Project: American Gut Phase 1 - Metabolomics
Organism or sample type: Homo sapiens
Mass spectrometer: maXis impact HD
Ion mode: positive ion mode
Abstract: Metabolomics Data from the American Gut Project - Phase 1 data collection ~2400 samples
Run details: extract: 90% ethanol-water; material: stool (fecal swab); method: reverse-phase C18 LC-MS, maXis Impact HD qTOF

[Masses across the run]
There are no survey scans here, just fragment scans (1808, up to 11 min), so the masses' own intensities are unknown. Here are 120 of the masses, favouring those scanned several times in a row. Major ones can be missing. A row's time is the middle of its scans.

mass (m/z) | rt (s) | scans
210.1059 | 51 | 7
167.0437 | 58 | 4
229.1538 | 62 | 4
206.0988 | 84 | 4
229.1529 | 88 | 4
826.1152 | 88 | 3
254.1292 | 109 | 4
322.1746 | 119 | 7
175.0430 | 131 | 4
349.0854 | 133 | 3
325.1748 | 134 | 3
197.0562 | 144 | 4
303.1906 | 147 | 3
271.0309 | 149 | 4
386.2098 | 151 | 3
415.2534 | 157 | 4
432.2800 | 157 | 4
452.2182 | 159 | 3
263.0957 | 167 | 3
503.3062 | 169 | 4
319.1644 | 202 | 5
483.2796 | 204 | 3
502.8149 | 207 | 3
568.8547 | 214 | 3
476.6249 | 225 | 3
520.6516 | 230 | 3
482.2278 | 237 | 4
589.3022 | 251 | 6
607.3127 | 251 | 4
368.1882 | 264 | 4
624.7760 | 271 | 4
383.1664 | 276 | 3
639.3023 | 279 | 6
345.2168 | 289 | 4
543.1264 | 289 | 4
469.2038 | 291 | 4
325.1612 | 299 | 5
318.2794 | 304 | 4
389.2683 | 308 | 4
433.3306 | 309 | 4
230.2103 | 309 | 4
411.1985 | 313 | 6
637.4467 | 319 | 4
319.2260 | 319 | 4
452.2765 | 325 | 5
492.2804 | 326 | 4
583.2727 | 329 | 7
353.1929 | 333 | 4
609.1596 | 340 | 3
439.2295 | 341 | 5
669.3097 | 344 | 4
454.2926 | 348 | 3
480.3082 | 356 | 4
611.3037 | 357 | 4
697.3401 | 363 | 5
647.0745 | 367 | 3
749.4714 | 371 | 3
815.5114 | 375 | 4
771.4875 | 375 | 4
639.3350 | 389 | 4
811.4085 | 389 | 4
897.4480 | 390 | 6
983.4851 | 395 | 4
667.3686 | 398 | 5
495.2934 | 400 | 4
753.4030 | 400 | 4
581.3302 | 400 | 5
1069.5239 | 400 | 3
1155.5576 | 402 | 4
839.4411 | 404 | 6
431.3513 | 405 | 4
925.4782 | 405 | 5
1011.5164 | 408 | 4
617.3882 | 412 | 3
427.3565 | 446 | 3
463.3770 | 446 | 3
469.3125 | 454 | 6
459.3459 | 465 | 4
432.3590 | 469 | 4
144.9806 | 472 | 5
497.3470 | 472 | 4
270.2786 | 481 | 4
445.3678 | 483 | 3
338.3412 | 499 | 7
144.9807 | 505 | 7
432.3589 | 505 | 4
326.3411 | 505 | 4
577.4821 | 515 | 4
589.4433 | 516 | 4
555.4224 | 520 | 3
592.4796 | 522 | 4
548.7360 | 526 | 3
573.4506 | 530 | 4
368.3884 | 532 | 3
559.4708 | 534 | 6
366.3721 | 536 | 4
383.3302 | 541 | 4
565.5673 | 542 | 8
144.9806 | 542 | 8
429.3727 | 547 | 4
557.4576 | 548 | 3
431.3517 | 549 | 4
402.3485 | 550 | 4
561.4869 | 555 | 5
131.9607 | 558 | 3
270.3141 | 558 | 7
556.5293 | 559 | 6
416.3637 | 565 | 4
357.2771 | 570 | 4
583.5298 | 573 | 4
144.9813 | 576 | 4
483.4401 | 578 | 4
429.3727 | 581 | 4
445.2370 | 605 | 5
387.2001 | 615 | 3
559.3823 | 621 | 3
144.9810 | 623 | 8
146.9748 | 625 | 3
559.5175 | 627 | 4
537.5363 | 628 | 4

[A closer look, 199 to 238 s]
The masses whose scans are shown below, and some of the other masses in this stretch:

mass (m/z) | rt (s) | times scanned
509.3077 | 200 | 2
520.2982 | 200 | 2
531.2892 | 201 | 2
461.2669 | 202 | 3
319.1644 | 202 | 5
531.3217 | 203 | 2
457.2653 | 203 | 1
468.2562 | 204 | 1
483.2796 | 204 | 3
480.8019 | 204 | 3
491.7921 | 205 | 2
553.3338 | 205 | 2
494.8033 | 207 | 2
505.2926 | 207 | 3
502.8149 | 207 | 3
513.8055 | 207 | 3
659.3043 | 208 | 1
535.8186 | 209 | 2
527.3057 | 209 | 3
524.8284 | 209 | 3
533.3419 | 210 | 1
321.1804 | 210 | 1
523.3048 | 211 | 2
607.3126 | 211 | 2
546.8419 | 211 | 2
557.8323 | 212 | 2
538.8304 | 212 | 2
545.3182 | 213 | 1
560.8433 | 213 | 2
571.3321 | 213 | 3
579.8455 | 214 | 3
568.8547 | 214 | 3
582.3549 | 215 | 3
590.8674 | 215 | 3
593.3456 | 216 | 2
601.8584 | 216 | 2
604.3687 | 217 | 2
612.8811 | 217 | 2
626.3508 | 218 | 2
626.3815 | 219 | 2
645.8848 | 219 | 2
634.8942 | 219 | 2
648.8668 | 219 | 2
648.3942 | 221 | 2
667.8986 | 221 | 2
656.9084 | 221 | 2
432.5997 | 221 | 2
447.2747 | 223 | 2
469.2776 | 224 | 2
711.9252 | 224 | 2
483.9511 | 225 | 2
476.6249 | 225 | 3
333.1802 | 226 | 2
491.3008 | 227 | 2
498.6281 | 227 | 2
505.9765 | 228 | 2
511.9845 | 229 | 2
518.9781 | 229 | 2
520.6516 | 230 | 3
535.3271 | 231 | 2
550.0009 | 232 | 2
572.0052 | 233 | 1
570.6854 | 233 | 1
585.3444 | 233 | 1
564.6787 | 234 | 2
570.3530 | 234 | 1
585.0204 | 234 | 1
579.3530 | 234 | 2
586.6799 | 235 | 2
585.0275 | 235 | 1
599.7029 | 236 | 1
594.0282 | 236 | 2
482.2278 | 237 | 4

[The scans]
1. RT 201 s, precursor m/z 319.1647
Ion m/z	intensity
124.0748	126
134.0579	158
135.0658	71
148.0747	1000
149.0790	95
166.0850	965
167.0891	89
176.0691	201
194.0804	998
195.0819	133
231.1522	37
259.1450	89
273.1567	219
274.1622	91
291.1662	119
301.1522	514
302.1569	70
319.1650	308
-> C17H23N2O4+; most likely C17H22N2O4 as [M+H]+. No structure assigned.
Peaks: 124.0748 C7H10NO+ | 135.0658 C5H11O4+ | 148.0747 C9H10NO+ | 166.0850 C9H12NO2+ | 194.0804 C10H12NO3+ | 259.1450 C15H19N2O2+ loss of C2H4O2 | 301.1522 C17H21N2O3+ loss of H2O | 319.1650 precursor

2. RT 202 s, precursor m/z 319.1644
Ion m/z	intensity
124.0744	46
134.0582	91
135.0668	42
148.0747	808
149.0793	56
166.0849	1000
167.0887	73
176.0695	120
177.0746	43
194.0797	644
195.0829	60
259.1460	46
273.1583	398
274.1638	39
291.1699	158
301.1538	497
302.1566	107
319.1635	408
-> C17H23N2O4+; most likely C17H22N2O4 as [M+H]+. No structure assigned.
Peaks: 148.0747 C9H10NO+ | 166.0849 C9H12NO2+ | 176.0695 C10H10NO2+ | 194.0797 C10H12NO3+ | 273.1583 C16H21N2O2+ loss of CH2O2 | 291.1699 C16H23N2O3+ loss of CO | 301.1538 C17H21N2O3+ loss of H2O | 319.1635 precursor

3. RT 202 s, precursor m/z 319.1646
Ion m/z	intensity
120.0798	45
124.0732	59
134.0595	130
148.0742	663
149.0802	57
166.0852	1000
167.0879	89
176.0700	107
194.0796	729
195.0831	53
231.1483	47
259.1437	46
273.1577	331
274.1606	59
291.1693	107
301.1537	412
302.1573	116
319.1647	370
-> C17H23N2O4+; most likely C17H22N2O4 as [M+H]+. No structure assigned.
Peaks: 120.0798 C8H10N+ | 134.0595 C8H8NO+ | 166.0852 C9H12NO2+ | 176.0700 C10H10NO2+ | 194.0796 C10H12NO3+ | 231.1483 C14H19N2O+ loss of C3H4O3 | 259.1437 C15H19N2O2+ loss of C2H4O2 | 273.1577 C16H21N2O2+ loss of CH2O2 | 291.1693 C16H23N2O3+ loss of CO | 301.1537 C17H21N2O3+ loss of H2O | 319.1647 precursor

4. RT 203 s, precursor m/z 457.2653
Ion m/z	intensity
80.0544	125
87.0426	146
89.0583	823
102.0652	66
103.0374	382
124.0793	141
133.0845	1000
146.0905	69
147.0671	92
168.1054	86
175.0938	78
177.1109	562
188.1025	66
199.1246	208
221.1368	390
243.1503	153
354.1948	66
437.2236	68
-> The ion is C20H41O11+. A better scan would help confirm this.

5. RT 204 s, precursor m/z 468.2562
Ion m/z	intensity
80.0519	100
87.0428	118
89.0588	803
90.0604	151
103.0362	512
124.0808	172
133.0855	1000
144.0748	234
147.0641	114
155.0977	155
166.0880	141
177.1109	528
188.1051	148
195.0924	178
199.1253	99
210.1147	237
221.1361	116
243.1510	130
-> Fragments with one fitting formula: 89.0588 C4H9O2+. No confident formula. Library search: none.

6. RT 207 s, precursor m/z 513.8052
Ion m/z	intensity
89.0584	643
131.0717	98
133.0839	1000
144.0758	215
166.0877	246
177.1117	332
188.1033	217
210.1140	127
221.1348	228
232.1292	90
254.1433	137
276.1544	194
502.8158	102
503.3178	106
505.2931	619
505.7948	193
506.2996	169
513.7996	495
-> Fragments with one fitting formula: 144.0758 C5H10N3O2+. No confident formula. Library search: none.

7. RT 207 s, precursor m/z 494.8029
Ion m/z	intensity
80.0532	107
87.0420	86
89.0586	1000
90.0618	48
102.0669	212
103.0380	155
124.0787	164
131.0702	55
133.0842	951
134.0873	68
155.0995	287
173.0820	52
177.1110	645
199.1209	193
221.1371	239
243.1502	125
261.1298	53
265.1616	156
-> Fragments with one fitting formula: 131.0702 C6H11O3+, 103.0380 C4H7O3+, 89.0586 C4H9O2+. No confident formula. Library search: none.

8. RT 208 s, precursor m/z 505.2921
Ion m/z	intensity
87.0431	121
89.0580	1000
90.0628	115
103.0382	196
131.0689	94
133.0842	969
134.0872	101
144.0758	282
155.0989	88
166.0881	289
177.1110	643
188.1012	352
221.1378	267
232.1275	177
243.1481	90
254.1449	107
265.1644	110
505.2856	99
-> Fragments with one fitting formula: 144.0758 C5H10N3O2+, 103.0382 C4H7O3+, 87.0431 C4H7O2+. No confident formula. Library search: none.

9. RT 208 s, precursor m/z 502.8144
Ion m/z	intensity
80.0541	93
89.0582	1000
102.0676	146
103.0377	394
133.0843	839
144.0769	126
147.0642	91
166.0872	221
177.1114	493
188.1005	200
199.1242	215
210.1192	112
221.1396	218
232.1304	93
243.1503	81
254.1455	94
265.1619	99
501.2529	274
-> No confident formula. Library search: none.

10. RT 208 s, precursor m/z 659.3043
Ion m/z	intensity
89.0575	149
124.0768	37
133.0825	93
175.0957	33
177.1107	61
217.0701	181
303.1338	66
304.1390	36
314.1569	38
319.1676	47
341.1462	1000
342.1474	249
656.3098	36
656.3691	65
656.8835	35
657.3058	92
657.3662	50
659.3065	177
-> C34H44N4NaO8+; most likely C17H22N2O4 as [2M+Na]+. No structure assigned. This ion alone may not settle the call.

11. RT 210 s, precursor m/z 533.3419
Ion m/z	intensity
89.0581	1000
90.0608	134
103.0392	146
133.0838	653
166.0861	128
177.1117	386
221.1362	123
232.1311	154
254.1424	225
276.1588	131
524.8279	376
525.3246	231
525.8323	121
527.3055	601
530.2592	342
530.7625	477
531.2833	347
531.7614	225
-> Fragments with one fitting formula: 103.0392 C4H7O3+. No confident formula. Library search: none.

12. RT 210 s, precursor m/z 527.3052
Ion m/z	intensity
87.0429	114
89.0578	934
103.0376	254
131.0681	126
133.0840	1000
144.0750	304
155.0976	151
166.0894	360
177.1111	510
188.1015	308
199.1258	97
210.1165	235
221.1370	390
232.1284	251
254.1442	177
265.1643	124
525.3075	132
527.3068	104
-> Best ion formula, uncertain: C24H47O12+. A better scan would help confirm this. Much of the strong signal is not assigned to this ion.

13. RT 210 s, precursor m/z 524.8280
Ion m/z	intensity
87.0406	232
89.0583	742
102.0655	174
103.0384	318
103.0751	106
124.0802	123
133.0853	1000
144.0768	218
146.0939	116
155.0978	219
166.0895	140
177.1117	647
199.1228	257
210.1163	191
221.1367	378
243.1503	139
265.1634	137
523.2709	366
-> Fragments with one fitting formula: 103.0384 C4H7O3+, 102.0655 C3H8N3O+. No confident formula. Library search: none.

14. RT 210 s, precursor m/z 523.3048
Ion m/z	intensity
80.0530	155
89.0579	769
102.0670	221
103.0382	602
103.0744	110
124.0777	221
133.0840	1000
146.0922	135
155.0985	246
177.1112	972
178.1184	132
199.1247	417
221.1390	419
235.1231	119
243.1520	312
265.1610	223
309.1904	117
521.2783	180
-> Best ion formula, uncertain: C32H43O6+. A better scan would help confirm this. Much of the strong signal is not assigned to this ion.

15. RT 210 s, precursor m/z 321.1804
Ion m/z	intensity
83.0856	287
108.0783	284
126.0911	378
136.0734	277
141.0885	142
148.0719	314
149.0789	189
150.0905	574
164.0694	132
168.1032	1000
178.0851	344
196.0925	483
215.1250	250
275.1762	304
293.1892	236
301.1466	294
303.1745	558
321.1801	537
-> C17H25N2O4+; most likely C17H24N2O4 as [M+H]+. No structure assigned.

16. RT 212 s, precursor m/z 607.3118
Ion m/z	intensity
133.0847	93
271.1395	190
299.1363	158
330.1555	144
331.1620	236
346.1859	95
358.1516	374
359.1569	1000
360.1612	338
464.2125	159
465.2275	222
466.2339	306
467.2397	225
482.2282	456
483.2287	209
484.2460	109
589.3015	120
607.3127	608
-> Best ion formula, uncertain: C33H43N4O7+.
Peaks: 271.1395 C11H19N4O4+ | 299.1363 C14H21NO6+• | 330.1555 C15H24NO7+ | 346.1859 C16H28NO7+ | 358.1516 C19H22N2O5+• | 359.1569 C14H23N4O7+ | 465.2275 C28H33O6+ | 467.2397 C28H35O6+ | 482.2282 C26H32N3O6+ | 589.3015 C33H41N4O6+ loss of H2O | 607.3127 precursor

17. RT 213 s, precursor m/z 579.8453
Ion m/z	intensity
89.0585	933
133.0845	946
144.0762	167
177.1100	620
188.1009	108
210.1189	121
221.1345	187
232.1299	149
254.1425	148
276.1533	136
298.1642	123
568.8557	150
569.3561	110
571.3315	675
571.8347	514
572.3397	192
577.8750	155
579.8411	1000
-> Fragments with one fitting formula: 144.0762 C5H10N3O2+, 89.0585 C4H9O2+. No confident formula. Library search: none.

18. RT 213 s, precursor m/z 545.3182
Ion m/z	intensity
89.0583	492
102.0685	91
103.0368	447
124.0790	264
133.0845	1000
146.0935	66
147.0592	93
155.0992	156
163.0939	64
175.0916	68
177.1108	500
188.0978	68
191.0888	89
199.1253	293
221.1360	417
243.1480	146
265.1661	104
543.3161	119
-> Best ion formula, uncertain: C24H49O13+. A better scan would help confirm this.

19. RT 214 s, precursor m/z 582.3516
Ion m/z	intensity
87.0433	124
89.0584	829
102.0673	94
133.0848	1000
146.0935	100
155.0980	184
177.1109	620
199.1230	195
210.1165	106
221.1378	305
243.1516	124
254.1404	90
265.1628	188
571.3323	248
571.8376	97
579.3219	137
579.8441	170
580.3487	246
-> Fragments with one fitting formula: 87.0433 C4H7O2+. No confident formula. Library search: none.

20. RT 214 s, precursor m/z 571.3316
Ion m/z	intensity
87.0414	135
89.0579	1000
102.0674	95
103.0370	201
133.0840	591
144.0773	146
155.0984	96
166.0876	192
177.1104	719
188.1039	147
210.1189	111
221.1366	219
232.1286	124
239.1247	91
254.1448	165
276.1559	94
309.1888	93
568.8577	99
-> Best ion formula, uncertain: C26H51O13+. This ion alone may not settle the call. Much of the strong signal is not assigned to this ion.

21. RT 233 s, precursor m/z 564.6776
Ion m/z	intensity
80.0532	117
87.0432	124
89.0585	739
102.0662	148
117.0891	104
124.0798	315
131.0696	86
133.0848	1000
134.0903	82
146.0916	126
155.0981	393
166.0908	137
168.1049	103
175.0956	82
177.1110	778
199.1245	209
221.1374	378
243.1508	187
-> Fragments with one fitting formula: 146.0916 C5H12N3O2+, 87.0432 C4H7O2+. No confident formula. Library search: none.

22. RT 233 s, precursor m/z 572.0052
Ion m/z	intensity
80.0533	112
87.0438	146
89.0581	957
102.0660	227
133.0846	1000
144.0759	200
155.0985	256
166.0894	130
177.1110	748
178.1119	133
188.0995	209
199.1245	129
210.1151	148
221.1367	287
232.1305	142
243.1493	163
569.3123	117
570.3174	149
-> Fragments with one fitting formula: 144.0759 C5H10N3O2+, 87.0438 C4H7O2+. No confident formula. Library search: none.

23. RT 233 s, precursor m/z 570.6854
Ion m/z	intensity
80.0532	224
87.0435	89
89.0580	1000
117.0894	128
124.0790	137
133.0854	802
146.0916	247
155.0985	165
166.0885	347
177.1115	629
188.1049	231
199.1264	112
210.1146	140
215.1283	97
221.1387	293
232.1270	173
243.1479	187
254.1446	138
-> Fragments with one fitting formula: 146.0916 C5H12N3O2+, 87.0435 C4H7O2+. No confident formula. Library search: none.

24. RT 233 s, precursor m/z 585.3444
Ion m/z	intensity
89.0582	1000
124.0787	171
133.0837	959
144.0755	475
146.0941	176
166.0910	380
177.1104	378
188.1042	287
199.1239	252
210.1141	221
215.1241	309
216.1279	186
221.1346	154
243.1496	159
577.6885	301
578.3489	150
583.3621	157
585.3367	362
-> Best ion formula, uncertain: C27H53O13+. A better scan would help confirm this. Much of the strong signal is not assigned to this ion.

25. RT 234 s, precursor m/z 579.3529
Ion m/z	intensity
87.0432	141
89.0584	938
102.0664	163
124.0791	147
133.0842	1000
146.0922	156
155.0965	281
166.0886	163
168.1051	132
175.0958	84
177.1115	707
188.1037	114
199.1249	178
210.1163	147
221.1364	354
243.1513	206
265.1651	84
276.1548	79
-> Best ion formula, uncertain: C32H51O9+. A better scan would help confirm this.

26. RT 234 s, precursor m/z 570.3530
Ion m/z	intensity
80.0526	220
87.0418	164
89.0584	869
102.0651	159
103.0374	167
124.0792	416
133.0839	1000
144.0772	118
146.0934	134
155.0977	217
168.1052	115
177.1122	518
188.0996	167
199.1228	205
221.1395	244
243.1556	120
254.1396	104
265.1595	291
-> Best ion formula, uncertain: C30H53NO7P+. A better scan would help confirm this.

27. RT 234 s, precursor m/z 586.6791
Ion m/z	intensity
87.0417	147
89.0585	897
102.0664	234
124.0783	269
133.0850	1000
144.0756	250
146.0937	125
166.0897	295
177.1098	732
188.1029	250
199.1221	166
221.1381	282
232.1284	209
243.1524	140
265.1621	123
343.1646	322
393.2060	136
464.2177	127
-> Fragments with one fitting formula: 144.0756 C5H10N3O2+, 89.0585 C4H9O2+. No confident formula. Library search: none.

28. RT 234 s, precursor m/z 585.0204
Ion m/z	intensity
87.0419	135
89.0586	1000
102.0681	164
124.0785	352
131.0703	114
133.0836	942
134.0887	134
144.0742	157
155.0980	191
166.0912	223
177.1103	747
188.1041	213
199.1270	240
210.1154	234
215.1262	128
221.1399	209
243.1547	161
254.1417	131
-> Fragments with one fitting formula: 131.0703 C6H11O3+, 89.0586 C4H9O2+. No confident formula. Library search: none.

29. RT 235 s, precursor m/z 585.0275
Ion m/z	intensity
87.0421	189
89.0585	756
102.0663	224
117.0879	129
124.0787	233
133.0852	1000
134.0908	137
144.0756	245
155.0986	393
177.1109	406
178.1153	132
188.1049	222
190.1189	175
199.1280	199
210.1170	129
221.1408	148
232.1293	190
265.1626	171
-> Fragments with one fitting formula: 144.0756 C5H10N3O2+, 89.0585 C4H9O2+. No confident formula. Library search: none.

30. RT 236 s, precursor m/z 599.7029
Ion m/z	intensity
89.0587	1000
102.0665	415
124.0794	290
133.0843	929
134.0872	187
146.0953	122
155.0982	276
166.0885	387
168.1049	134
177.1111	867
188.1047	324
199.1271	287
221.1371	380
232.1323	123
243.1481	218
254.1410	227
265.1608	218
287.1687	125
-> Fragments with one fitting formula: 146.0953 C10H12N+, 89.0587 C4H9O2+. No confident formula. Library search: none.

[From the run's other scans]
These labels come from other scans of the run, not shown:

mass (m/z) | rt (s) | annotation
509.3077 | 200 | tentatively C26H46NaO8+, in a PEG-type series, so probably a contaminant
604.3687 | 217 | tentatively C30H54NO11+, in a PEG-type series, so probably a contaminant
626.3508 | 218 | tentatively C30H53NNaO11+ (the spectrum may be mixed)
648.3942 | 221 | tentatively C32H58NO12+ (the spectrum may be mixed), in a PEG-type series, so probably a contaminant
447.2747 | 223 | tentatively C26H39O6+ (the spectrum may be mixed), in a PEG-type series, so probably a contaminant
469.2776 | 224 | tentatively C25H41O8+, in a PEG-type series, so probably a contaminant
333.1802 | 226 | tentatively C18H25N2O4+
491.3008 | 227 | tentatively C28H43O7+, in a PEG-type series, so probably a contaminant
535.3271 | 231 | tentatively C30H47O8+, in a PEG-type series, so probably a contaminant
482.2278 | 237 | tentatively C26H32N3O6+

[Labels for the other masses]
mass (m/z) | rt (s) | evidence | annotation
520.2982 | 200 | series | probably a PEG-type polymer or detergent, in a series with steps of C2H4O
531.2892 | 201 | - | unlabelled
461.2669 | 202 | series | probably a PEG-type polymer or detergent, in a series with steps of C2H4O
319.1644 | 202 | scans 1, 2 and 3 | probably C17H22N2O4 [M+H]+
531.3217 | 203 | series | probably a PEG-type polymer or detergent, in a series with steps of C2H4O
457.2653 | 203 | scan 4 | probably C20H41O11+
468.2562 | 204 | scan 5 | unlabelled
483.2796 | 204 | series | probably a PEG-type polymer or detergent, in a series with steps of C2H4O
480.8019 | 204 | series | probably a PEG-type polymer or detergent, in a series with steps of C2H4O
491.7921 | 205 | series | probably a PEG-type polymer or detergent, in a series with steps of C2H4O
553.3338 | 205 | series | probably a PEG-type polymer or detergent, in a series with steps of C2H4O
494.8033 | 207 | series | probably a PEG-type polymer or detergent, in a series with steps of C2H4O
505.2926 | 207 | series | probably a PEG-type polymer or detergent, in a series with steps of C2H4O
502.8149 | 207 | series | probably a PEG-type polymer or detergent, in a series with steps of C2H4O
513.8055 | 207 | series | probably a PEG-type polymer or detergent, in a series with steps of C2H4O
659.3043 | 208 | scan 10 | probably C17H22N2O4 [2M+Na]+
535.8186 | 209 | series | probably a PEG-type polymer or detergent, in a series with steps of C2H4O
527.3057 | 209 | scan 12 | tentatively C24H47O12+ (the spectrum may be mixed), in a PEG-type series, so probably a contaminant
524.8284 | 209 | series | probably a PEG-type polymer or detergent, in a series with steps of C2H4O
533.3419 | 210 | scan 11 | unlabelled
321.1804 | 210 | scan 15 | probably C17H24N2O4 [M+H]+
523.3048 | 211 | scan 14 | tentatively C32H43O6+ (the spectrum may be mixed)
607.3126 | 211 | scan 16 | tentatively C33H43N4O7+
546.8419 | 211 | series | probably a PEG-type polymer or detergent, in a series with steps of C2H4O
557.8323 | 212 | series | probably a PEG-type polymer or detergent, in a series with steps of C2H4O
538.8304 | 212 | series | probably a PEG-type polymer or detergent, in a series with steps of C2H4O
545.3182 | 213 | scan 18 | tentatively C24H49O13+
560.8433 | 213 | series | probably a PEG-type polymer or detergent, in a series with steps of C2H4O
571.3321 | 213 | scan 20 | tentatively C26H51O13+ (the spectrum may be mixed), in a PEG-type series, so probably a contaminant
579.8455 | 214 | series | probably a PEG-type polymer or detergent, in a series with steps of C2H4O
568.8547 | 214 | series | probably a PEG-type polymer or detergent, in a series with steps of C2H4O
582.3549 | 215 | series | probably a PEG-type polymer or detergent, in a series with steps of C2H4O
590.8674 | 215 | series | probably a PEG-type polymer or detergent, in a series with steps of C2H4O
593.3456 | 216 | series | probably a PEG-type polymer or detergent, in a series with steps of C2H4O
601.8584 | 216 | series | probably a PEG-type polymer or detergent, in a series with steps of C2H4O
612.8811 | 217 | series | probably a PEG-type polymer or detergent, in a series with steps of C2H4O
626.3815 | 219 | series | probably a PEG-type polymer or detergent, in a series with steps of C2H4O
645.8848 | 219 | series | probably a PEG-type polymer or detergent, in a series with steps of C2H4O
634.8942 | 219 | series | probably a PEG-type polymer or detergent, in a series with steps of C2H4O
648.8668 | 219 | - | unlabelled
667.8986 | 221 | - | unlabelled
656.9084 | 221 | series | probably a PEG-type polymer or detergent, in a series with steps of C2H4O
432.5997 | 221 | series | probably a PEG-type polymer or detergent, in a series with steps of C2H4O
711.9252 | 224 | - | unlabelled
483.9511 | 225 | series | probably a PEG-type polymer or detergent, in a series with steps of C2H4O
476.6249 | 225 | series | probably a PEG-type polymer or detergent, in a series with steps of C2H4O
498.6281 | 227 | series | probably a PEG-type polymer or detergent, in a series with steps of C2H4O
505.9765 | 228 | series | probably a PEG-type polymer or detergent, in a series with steps of C2H4O
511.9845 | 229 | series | probably a PEG-type polymer or detergent, in a series with steps of C2H4O
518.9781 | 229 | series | probably a PEG-type polymer or detergent, in a series with steps of C2H4O
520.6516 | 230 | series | probably a PEG-type polymer or detergent, in a series with steps of C2H4O
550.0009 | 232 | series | probably a PEG-type polymer or detergent, in a series with steps of C2H4O
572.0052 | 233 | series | probably a PEG-type polymer or detergent, in a series with steps of C2H4O
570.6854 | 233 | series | probably a PEG-type polymer or detergent, in a series with steps of C2H4O
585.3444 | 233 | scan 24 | tentatively C27H53O13+ (the spectrum may be mixed)
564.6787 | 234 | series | probably a PEG-type polymer or detergent, in a series with steps of C2H4O
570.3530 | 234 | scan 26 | tentatively C30H53NO7P+, in a PEG-type series, so probably a contaminant
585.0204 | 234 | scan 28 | unlabelled
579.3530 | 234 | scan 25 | tentatively C32H51O9+, in a PEG-type series, so probably a contaminant
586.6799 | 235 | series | probably a PEG-type polymer or detergent, in a series with steps of C2H4O
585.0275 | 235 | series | probably a PEG-type polymer or detergent, in a series with steps of C2H4O
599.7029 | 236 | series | probably a PEG-type polymer or detergent, in a series with steps of C2H4O
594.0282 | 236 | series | probably a PEG-type polymer or detergent, in a series with steps of C2H4O